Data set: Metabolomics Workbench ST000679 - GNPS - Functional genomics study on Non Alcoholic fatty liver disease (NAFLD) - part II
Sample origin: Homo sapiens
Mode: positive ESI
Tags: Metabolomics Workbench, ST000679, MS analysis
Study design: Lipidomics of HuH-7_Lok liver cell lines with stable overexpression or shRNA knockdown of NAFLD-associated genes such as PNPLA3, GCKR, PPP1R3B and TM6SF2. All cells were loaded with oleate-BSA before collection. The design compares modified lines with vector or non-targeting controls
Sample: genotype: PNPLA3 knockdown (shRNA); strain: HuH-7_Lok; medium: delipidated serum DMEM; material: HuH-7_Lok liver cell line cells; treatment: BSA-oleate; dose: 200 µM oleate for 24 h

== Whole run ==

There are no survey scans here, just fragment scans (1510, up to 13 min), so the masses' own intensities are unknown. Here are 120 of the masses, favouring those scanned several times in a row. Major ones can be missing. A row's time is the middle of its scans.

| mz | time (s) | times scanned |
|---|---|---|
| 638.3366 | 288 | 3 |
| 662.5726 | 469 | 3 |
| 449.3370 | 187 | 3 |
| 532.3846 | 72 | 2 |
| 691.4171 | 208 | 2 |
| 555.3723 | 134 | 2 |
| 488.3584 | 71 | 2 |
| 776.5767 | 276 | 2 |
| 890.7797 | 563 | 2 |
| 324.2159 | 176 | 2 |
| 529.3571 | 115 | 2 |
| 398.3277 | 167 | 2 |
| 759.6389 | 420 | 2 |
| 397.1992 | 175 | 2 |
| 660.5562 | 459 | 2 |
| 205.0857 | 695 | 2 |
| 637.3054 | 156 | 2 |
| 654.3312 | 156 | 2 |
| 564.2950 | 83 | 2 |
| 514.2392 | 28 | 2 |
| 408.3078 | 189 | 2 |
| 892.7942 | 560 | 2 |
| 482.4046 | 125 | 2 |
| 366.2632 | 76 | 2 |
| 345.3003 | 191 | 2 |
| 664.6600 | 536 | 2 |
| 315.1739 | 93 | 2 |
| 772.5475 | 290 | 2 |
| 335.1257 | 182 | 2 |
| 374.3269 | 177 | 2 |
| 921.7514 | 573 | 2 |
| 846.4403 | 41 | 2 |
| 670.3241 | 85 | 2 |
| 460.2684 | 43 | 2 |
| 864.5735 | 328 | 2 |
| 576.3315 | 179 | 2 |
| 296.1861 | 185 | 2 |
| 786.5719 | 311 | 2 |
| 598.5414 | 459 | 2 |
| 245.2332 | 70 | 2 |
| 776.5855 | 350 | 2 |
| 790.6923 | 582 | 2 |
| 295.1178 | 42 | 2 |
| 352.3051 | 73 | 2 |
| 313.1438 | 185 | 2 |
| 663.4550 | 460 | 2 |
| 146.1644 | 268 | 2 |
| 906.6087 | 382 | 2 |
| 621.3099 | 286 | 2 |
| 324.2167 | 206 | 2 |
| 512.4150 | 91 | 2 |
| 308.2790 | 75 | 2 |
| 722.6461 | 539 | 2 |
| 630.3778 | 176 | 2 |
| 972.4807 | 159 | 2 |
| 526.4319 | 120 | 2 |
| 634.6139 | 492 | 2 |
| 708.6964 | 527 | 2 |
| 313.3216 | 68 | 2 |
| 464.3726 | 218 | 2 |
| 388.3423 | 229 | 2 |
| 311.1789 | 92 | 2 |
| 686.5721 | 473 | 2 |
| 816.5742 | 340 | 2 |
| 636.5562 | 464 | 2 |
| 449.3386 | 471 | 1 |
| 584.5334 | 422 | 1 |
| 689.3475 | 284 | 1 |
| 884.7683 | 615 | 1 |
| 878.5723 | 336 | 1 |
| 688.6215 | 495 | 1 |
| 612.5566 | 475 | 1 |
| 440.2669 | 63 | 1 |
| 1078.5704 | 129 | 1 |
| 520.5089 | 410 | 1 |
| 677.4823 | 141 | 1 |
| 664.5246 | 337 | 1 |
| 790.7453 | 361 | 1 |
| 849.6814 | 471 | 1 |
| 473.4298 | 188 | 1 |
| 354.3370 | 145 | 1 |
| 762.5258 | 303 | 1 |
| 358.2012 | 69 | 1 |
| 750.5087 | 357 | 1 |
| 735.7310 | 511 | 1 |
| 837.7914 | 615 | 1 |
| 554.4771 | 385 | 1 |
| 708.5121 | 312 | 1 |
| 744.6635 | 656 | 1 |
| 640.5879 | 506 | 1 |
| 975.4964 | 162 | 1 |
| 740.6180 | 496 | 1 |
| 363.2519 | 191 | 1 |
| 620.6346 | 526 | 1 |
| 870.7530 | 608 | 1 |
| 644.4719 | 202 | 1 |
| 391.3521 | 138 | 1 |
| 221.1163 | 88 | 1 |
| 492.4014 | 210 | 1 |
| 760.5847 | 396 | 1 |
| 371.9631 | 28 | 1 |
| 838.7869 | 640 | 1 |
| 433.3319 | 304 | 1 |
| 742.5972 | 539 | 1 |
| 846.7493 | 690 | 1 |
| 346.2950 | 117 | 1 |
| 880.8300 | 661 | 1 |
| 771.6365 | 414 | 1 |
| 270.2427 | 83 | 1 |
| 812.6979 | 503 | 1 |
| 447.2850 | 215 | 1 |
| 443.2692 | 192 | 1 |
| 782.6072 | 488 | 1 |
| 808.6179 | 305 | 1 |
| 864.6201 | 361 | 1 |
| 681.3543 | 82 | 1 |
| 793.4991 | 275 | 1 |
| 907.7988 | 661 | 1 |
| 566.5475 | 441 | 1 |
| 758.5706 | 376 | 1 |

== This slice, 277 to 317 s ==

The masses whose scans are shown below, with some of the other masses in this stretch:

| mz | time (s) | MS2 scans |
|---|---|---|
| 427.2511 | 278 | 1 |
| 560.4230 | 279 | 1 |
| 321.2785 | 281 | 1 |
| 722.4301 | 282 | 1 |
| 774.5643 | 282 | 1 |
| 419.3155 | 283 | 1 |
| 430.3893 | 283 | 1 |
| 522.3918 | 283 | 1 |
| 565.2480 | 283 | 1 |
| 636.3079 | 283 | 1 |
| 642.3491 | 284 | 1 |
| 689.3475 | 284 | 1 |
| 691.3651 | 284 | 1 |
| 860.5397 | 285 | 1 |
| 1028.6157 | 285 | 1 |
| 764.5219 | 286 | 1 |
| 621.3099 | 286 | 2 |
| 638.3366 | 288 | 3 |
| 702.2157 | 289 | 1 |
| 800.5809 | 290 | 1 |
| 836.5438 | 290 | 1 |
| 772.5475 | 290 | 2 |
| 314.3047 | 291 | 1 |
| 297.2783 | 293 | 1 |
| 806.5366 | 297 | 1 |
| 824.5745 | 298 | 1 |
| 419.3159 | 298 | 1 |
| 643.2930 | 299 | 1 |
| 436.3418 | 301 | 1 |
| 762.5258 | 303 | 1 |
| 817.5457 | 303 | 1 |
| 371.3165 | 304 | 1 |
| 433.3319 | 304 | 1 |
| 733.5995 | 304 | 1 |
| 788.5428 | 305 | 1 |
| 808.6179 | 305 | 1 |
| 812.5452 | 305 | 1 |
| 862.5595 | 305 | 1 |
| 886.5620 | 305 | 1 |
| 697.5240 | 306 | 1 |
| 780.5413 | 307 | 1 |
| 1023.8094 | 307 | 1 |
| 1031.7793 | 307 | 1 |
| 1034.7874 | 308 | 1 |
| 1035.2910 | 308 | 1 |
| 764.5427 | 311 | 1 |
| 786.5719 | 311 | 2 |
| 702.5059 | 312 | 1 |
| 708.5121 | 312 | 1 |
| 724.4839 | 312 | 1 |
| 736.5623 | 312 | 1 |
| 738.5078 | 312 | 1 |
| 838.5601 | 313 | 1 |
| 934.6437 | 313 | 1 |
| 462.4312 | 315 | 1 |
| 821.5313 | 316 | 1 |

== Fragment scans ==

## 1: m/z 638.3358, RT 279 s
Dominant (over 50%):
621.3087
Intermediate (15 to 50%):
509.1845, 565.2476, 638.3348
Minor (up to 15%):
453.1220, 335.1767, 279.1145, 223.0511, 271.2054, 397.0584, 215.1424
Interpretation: Ion formula probably C33H54NO7P2+.
Annotated peaks: 638.3348 = C33H54NO7P2+ precursor; 621.3087 = C33H51O7P2+ (loss of NH3); 565.2476 = C29H43O7P2+ (loss of C4H11N); 509.1845 = C25H35O7P2+; 453.1220 = C21H27O7P2+; 279.1145 = C15H20O3P+; 271.2054 = C19H27O+; 223.0511 = C11H12O3P+
Possible structures for C33H50O7P2 [M+NH4]+ (probability): CC(C)(C)c1ccc(OP2OCC3(CO2)COP(=O)(Oc2ccc(C(C)(C)C)cc2C(C)(C)C)OC3)c(C(C)(C)C)c1, p=0.39; none of these, p=0.61

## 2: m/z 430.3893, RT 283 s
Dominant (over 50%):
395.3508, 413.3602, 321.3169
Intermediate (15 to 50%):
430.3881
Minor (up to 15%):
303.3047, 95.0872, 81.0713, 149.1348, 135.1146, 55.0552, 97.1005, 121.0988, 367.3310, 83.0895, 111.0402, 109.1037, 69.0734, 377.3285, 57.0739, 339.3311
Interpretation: The ion is C25H52NO4+. Likely class: Glycerolipids.
Annotated peaks: 430.3881 = C25H52NO4+ precursor; 413.3602 = C25H49O4+ (loss of NH3); 395.3508 = C25H47O3+ (loss of H2O + NH3); 321.3169 = C22H41O+; 303.3047 = C22H39+

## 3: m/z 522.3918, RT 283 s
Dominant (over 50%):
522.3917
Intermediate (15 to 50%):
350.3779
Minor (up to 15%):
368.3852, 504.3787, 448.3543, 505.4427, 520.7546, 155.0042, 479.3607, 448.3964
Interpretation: A weak lead: LPE O-22:1, C27H56NO6P, [M+H]+.
Annotated peaks: 522.3917 = C27H57NO6P+ precursor; 504.3787 = C27H55NO5P+ (loss of H2O); 448.3543 = C24H51NO4P+ (loss of C3H6O2); 350.3779 = C24H48N+

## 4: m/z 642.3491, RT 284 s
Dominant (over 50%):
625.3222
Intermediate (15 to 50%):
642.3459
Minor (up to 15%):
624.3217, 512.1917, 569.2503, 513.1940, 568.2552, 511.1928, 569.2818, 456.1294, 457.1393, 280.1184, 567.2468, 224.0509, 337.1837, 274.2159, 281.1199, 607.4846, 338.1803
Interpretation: Tentative formulas, best first: C32H52NO12+ 0.24. Neutral losses: NH3 to 625.3222.

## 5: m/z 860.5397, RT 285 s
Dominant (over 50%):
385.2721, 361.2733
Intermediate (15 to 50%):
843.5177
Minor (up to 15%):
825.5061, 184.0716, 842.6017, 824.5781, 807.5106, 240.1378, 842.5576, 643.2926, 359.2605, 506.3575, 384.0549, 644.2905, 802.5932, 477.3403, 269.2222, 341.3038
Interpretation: Ion formula probably C48H79NO10P+.
Annotated peaks: 843.5177 = C48H76O10P+ (loss of NH3); 825.5061 = C48H74O9P+ (loss of H2O + NH3); 361.2733 = C23H37O3+

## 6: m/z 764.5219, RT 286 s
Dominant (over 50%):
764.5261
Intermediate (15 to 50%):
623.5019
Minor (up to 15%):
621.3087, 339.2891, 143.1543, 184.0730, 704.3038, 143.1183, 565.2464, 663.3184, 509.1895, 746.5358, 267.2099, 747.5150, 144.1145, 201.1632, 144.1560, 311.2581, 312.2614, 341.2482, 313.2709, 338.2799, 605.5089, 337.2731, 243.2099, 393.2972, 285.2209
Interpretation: Precursor ion composition C43H75NO8P+; no structure assigned.
Annotated peaks: 764.5261 = C43H75NO8P+ precursor; 339.2891 = C21H39O3+; 184.0730 = C5H15NO4P+

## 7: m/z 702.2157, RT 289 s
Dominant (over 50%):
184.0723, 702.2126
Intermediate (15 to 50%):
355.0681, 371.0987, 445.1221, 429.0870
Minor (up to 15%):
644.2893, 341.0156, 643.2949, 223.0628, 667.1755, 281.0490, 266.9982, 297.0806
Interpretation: Reads as siloxane background ion. This scan alone may not settle the call.

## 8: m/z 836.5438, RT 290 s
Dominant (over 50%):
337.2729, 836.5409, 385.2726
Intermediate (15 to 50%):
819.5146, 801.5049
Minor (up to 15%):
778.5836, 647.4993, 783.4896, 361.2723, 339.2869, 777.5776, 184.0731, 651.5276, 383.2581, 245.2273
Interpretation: Likely formula C46H75O10P ([M+NH4]+, ion C46H79NO10P+).
Annotated peaks: 836.5409 = C46H79NO10P+ precursor; 819.5146 = C46H76O10P+ (loss of NH3); 801.5049 = C46H74O9P+ (loss of H2O + NH3); 337.2729 = C21H37O3+

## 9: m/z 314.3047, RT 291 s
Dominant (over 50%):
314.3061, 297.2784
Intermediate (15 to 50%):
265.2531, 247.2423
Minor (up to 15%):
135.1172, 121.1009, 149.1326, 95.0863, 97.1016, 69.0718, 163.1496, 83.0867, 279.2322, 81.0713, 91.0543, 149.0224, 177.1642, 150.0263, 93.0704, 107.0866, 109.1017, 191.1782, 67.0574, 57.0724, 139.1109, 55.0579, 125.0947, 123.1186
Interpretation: Probably FA 18:1 methyl ester, C19H36O2, as [M+NH4]+.
Annotated peaks: 314.3061 = C19H40NO2+ precursor; 297.2784 = C19H37O2+ (loss of NH3); 265.2531 = C18H33O+; 247.2423 = C18H31+; 149.1326 = C11H17+; 135.1172 = C10H15+; 121.1009 = C9H13+; 95.0863 = C7H11+

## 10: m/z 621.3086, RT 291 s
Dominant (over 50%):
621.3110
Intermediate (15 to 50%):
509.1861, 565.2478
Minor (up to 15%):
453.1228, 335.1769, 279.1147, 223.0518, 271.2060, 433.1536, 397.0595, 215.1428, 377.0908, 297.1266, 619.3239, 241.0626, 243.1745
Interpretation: Likely formula C33H50O7P2 ([M+H]+, ion C33H51O7P2+). Likely class: Benzene and substituted derivatives.
Annotated peaks: 621.3110 = C33H51O7P2+ precursor; 565.2478 = C29H43O7P2+ (loss of C4H8); 509.1861 = C25H35O7P2+; 453.1228 = C21H27O7P2+; 433.1536 = C19H31O7P2+; 397.0595 = C17H19O7P2+; 279.1147 = C15H20O3P+; 271.2060 = C19H27O+; 223.0518 = C11H12O3P+; 215.1428 = C15H19O+

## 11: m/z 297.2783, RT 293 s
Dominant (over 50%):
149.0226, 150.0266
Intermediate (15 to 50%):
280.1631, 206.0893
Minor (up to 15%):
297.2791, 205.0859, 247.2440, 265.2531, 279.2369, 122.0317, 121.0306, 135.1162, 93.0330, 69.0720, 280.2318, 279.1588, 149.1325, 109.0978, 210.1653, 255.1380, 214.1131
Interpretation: Comes out with scan 9, and together they fit one molecule, C19H36O2, as [M+NH4]+ there and [M+H]+ here. The ion is then C19H37O2+.

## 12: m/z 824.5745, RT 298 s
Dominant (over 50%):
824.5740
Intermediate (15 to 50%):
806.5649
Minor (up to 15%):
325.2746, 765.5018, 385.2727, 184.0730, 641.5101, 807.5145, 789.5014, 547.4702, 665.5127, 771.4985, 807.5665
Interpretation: Probably PC 36:2;O, C44H84NO9P, as [M+Na]+. Another ion of the same compound would help confirm this.
Annotated peaks: 824.5740 = C44H84NNaO9P+ precursor; 806.5649 = C44H82NNaO8P+ (loss of H2O); 765.5018 = C41H75NaO9P+ (loss of C3H9N); 325.2746 = C20H37O3+

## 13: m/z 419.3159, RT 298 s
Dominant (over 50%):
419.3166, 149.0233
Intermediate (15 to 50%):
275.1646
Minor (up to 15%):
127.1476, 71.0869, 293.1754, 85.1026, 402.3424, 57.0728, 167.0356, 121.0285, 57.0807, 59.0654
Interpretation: The ion is C26H43O4+. Likely class: Benzene and substituted derivatives.
Annotated peaks: 419.3166 = C26H43O4+ precursor; 293.1754 = C17H25O4+; 275.1646 = C17H23O3+; 149.0233 = C8H5O3+; 127.1476 = C9H19+

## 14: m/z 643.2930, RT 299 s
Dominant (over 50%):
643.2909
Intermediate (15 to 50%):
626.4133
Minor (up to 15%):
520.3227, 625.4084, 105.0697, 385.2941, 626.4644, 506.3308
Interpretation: The ion is C33H50NaO7P2+. Another ion of the same compound would help confirm this.

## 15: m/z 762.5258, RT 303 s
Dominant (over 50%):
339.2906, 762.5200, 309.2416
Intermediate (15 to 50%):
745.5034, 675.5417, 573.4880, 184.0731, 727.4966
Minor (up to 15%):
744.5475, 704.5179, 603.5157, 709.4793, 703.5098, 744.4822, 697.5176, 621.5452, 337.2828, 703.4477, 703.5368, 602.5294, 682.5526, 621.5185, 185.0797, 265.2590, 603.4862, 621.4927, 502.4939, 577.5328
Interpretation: Precursor ion composition C40H77NO10P+; no structure assigned.
Annotated peaks: 762.5200 = C40H77NO10P+ precursor; 745.5034 = C40H74O10P+ (loss of NH3); 709.4793 = C40H70O8P+ (loss of 2 H2O + NH3); 573.4880 = C37H65O4+; 339.2906 = C21H39O3+; 309.2416 = C19H33O3+; 184.0731 = C5H15NO4P+

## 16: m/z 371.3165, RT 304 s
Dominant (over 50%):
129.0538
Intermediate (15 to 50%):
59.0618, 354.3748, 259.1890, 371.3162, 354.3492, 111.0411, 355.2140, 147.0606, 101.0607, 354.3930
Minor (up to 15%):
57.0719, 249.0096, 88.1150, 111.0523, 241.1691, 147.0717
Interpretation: Ion formula probably C22H43O4+. This spectrum alone may not be enough to confirm it.

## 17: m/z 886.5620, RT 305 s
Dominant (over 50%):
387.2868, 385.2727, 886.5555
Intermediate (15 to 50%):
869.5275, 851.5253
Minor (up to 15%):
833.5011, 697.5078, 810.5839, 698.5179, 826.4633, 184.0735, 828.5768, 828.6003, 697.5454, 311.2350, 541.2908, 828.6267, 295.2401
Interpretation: The ion is C50H81NO10P+.
Annotated peaks: 886.5555 = C50H81NO10P+ precursor; 869.5275 = C50H78O10P+ (loss of NH3); 851.5253 = C50H76O9P+ (loss of H2O + NH3)

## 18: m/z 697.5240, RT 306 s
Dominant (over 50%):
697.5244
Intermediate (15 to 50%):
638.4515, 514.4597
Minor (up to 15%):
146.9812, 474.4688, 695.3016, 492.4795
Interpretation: Lipid SM 32:1;O2 (C37H75N2O6P, [M+Na]+); chains and positions are not fixed.
Annotated peaks: 697.5244 = C37H75N2NaO6P+ precursor; 638.4515 = C34H66NNaO6P+ (loss of C3H9N)

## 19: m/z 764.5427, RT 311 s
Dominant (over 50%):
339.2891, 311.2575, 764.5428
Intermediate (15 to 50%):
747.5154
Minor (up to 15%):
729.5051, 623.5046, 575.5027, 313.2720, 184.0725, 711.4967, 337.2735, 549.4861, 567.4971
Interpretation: Ion formula probably C40H79NO10P+.
Annotated peaks: 764.5428 = C40H79NO10P+ precursor; 747.5154 = C40H76O10P+ (loss of NH3); 729.5051 = C40H74O9P+ (loss of H2O + NH3); 575.5027 = C37H67O4+; 339.2891 = C21H39O3+; 313.2720 = C19H37O3+; 311.2575 = C19H35O3+

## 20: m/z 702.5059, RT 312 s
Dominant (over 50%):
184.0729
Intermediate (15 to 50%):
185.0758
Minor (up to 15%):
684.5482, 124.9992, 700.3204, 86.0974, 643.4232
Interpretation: Lipid: PC 30:2 (C38H72NO8P, [M+H]+). Only the total of carbons and double bonds is known.
Annotated peaks: 184.0729 = C5H15NO4P+

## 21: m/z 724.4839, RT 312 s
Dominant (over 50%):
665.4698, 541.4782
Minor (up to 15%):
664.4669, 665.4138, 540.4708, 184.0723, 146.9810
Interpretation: Elutes with scan 20, and together they fit one molecule, C38H72NO8P, as [M+H]+ there and [M+Na]+ here. The ion is then C38H72NNaO8P+.

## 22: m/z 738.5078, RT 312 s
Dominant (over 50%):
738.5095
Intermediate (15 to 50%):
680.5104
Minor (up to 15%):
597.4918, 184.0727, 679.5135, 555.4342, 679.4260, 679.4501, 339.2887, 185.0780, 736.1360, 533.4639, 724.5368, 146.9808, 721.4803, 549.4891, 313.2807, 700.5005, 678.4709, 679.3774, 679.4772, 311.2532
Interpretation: The ion is C41H73NO8P+.

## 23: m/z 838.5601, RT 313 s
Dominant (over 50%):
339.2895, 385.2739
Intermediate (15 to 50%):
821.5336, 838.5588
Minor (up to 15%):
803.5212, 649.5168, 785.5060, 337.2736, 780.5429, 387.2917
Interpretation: Ion formula probably C46H81NO10P+.
Annotated peaks: 838.5588 = C46H81NO10P+ precursor; 821.5336 = C46H78O10P+ (loss of NH3); 803.5212 = C46H76O9P+ (loss of H2O + NH3); 339.2895 = C21H39O3+

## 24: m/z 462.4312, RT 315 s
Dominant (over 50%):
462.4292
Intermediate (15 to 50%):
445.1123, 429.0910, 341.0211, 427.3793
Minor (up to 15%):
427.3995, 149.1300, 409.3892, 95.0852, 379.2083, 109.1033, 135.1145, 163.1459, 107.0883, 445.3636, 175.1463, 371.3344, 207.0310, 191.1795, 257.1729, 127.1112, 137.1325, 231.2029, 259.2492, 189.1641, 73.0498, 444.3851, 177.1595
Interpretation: Ion formula probably C30H56NO2+. This scan alone may not settle the call.

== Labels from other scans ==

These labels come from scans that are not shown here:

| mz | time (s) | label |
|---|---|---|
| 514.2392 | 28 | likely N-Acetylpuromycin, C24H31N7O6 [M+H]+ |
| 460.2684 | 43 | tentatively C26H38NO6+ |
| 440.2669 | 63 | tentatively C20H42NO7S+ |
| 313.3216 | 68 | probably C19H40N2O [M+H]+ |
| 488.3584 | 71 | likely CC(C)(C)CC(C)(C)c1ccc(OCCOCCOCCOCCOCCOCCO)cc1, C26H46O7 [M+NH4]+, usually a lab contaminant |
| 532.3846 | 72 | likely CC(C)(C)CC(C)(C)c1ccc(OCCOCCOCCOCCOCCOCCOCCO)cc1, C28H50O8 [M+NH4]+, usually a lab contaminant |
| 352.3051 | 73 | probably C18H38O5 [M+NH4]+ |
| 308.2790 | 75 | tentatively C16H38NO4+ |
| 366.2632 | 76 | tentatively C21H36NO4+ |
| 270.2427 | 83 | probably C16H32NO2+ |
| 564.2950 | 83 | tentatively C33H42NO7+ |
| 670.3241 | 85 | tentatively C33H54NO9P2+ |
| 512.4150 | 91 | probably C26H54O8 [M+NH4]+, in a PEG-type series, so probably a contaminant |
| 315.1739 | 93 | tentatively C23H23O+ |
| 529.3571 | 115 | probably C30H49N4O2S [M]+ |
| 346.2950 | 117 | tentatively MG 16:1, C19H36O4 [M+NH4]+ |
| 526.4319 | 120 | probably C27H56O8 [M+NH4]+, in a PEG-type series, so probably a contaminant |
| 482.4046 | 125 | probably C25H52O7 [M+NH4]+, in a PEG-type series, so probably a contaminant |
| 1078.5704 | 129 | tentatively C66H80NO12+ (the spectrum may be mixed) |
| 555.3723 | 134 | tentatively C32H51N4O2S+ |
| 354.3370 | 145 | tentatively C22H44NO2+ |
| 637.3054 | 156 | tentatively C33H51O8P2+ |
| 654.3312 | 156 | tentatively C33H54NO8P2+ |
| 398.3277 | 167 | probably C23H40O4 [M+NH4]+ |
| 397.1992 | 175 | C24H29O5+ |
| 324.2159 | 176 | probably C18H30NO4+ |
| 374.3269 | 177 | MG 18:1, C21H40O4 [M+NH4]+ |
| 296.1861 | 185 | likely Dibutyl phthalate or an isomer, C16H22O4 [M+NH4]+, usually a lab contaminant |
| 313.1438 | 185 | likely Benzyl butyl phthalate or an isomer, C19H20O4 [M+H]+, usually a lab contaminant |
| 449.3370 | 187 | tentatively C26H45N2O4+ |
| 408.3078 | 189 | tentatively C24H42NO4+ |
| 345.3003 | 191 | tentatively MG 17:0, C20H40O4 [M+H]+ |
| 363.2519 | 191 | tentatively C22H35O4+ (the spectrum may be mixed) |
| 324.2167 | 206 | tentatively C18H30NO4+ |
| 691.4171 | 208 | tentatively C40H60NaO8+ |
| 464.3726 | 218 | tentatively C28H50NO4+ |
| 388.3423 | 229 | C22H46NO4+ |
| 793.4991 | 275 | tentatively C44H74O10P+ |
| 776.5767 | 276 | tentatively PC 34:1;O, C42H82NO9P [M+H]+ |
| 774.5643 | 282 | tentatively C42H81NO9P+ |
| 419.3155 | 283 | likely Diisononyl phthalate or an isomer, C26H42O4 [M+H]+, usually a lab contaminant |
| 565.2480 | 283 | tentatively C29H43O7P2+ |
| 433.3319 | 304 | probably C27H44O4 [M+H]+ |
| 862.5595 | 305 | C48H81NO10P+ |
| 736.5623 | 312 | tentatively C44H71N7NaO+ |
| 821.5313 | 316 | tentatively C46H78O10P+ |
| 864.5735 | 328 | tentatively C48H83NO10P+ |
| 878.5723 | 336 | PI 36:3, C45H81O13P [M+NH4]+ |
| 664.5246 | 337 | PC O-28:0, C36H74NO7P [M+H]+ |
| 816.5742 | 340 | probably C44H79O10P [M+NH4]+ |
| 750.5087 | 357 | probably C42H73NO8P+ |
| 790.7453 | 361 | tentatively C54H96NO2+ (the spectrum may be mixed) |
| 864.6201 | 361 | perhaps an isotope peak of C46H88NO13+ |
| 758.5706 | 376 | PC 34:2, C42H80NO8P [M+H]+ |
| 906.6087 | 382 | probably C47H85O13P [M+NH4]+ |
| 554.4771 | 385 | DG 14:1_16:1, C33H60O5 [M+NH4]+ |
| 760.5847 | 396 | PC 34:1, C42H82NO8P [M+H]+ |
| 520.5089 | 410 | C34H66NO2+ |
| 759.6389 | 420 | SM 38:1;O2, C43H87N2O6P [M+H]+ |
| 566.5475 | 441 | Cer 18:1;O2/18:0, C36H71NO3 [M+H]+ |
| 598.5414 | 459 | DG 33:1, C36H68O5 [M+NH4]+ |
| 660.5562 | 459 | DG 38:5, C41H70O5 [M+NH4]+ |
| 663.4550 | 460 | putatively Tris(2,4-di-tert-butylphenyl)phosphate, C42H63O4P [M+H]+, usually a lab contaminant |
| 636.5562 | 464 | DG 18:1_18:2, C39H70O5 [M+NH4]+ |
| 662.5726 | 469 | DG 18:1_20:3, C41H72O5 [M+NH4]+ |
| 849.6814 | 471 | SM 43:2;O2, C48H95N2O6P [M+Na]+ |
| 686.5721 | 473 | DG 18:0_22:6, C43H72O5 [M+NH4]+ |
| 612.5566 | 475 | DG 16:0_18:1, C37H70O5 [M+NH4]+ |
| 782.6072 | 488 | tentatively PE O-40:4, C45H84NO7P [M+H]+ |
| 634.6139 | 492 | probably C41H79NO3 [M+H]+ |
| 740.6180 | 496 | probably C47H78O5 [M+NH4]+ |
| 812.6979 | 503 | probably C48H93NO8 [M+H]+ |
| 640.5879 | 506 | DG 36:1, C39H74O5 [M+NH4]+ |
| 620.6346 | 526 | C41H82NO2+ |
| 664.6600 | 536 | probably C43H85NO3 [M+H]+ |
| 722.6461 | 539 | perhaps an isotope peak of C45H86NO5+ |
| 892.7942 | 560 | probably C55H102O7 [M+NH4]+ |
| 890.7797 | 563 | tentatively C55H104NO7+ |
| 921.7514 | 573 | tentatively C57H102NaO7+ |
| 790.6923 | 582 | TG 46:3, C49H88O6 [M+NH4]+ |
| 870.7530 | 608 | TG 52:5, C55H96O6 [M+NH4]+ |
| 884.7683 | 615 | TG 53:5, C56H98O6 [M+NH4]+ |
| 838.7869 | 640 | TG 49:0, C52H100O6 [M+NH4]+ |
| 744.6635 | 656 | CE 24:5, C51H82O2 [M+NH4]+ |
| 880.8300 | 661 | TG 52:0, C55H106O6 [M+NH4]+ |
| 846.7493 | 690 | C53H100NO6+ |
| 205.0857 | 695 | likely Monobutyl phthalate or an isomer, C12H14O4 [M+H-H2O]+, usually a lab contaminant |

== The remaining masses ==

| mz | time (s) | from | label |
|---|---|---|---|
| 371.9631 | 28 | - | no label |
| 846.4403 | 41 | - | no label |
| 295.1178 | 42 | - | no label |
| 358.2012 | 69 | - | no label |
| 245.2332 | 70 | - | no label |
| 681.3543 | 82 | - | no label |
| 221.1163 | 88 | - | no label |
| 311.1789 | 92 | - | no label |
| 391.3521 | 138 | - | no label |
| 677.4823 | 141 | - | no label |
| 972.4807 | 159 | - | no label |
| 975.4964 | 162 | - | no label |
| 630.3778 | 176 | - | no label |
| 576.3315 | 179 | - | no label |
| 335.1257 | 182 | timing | probably [M+Na]+ of the molecule that gives 313.1438 (likely Benzyl butyl phthalate or an isomer), usually a lab contaminant |
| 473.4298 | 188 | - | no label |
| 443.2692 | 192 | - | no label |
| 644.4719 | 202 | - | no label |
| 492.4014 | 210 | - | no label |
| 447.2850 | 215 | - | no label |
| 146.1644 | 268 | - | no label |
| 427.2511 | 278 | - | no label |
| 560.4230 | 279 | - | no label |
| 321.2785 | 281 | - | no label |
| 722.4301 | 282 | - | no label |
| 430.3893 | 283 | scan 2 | C25H52NO4+ |
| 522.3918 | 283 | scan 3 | tentatively LPE O-22:1, C27H56NO6P [M+H]+ |
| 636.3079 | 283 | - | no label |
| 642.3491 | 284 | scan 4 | no label |
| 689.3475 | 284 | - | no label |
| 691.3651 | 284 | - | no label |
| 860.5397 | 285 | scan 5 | tentatively C48H79NO10P+ |
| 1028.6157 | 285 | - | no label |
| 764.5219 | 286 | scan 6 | C43H75NO8P+ |
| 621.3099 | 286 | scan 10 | probably C33H50O7P2 [M+H]+ |
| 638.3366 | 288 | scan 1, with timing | probably [M+NH4]+ of the molecule that gives 621.3099 (C33H50O7P2) |
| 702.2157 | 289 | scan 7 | probably a siloxane background ion |
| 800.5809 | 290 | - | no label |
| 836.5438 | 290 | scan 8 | probably C46H75O10P [M+NH4]+ |
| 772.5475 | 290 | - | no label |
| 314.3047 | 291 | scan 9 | likely FA 18:1 methyl ester, C19H36O2 [M+NH4]+ |
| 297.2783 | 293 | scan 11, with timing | probably [M+H]+ of the molecule that gives 314.3047 (likely FA 18:1 methyl ester) |
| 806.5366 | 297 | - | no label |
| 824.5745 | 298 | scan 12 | likely PC 36:2;O, C44H84NO9P [M+Na]+ |
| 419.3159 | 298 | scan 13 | C26H43O4+ |
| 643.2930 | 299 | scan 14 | probably C33H50NaO7P2+ |
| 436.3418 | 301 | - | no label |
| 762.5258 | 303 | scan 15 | C40H77NO10P+ |
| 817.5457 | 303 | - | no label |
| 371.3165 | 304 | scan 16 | tentatively C22H43O4+ |
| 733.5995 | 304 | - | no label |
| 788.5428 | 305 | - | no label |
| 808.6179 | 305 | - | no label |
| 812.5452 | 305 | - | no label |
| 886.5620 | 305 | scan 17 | C50H81NO10P+ |
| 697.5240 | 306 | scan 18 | SM 32:1;O2, C37H75N2O6P [M+Na]+ |
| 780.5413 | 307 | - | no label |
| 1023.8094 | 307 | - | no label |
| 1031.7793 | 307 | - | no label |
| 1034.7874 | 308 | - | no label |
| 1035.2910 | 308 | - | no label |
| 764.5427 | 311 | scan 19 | tentatively C40H79NO10P+ |
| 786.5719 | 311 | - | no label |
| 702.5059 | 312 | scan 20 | PC 30:2, C38H72NO8P [M+H]+ |
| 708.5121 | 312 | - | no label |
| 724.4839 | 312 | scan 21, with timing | probably [M+Na]+ of the molecule that gives 702.5059 (PC 30:2) |
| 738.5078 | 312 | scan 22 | probably C41H73NO8P+ |
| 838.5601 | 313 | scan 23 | tentatively C46H81NO10P+ |
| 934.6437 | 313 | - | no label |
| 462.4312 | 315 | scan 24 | tentatively C30H56NO2+ |
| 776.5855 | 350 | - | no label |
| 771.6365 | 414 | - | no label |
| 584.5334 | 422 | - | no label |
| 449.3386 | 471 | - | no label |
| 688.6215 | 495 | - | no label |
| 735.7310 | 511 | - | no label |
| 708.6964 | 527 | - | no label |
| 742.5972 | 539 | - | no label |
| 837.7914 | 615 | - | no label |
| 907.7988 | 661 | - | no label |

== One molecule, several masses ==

- At 185 s, 2 masses probably come from one molecule, likely Benzyl butyl phthalate or an isomer (C19H20O4), usually a lab contaminant: 313.1438 [M+H]+ and 335.1257 [M+Na]+.
- At 286 s, 2 masses probably come from one molecule, C33H50O7P2: 621.3099 [M+H]+ and 638.3366 [M+NH4]+.
- At 291 s, 2 masses probably come from one molecule, likely FA 18:1 methyl ester (C19H36O2): 314.3047 [M+NH4]+ and 297.2783 [M+H]+.
- At 312 s, 2 masses probably come from one molecule, PC 30:2 (C38H72NO8P): 702.5059 [M+H]+ and 724.4839 [M+Na]+.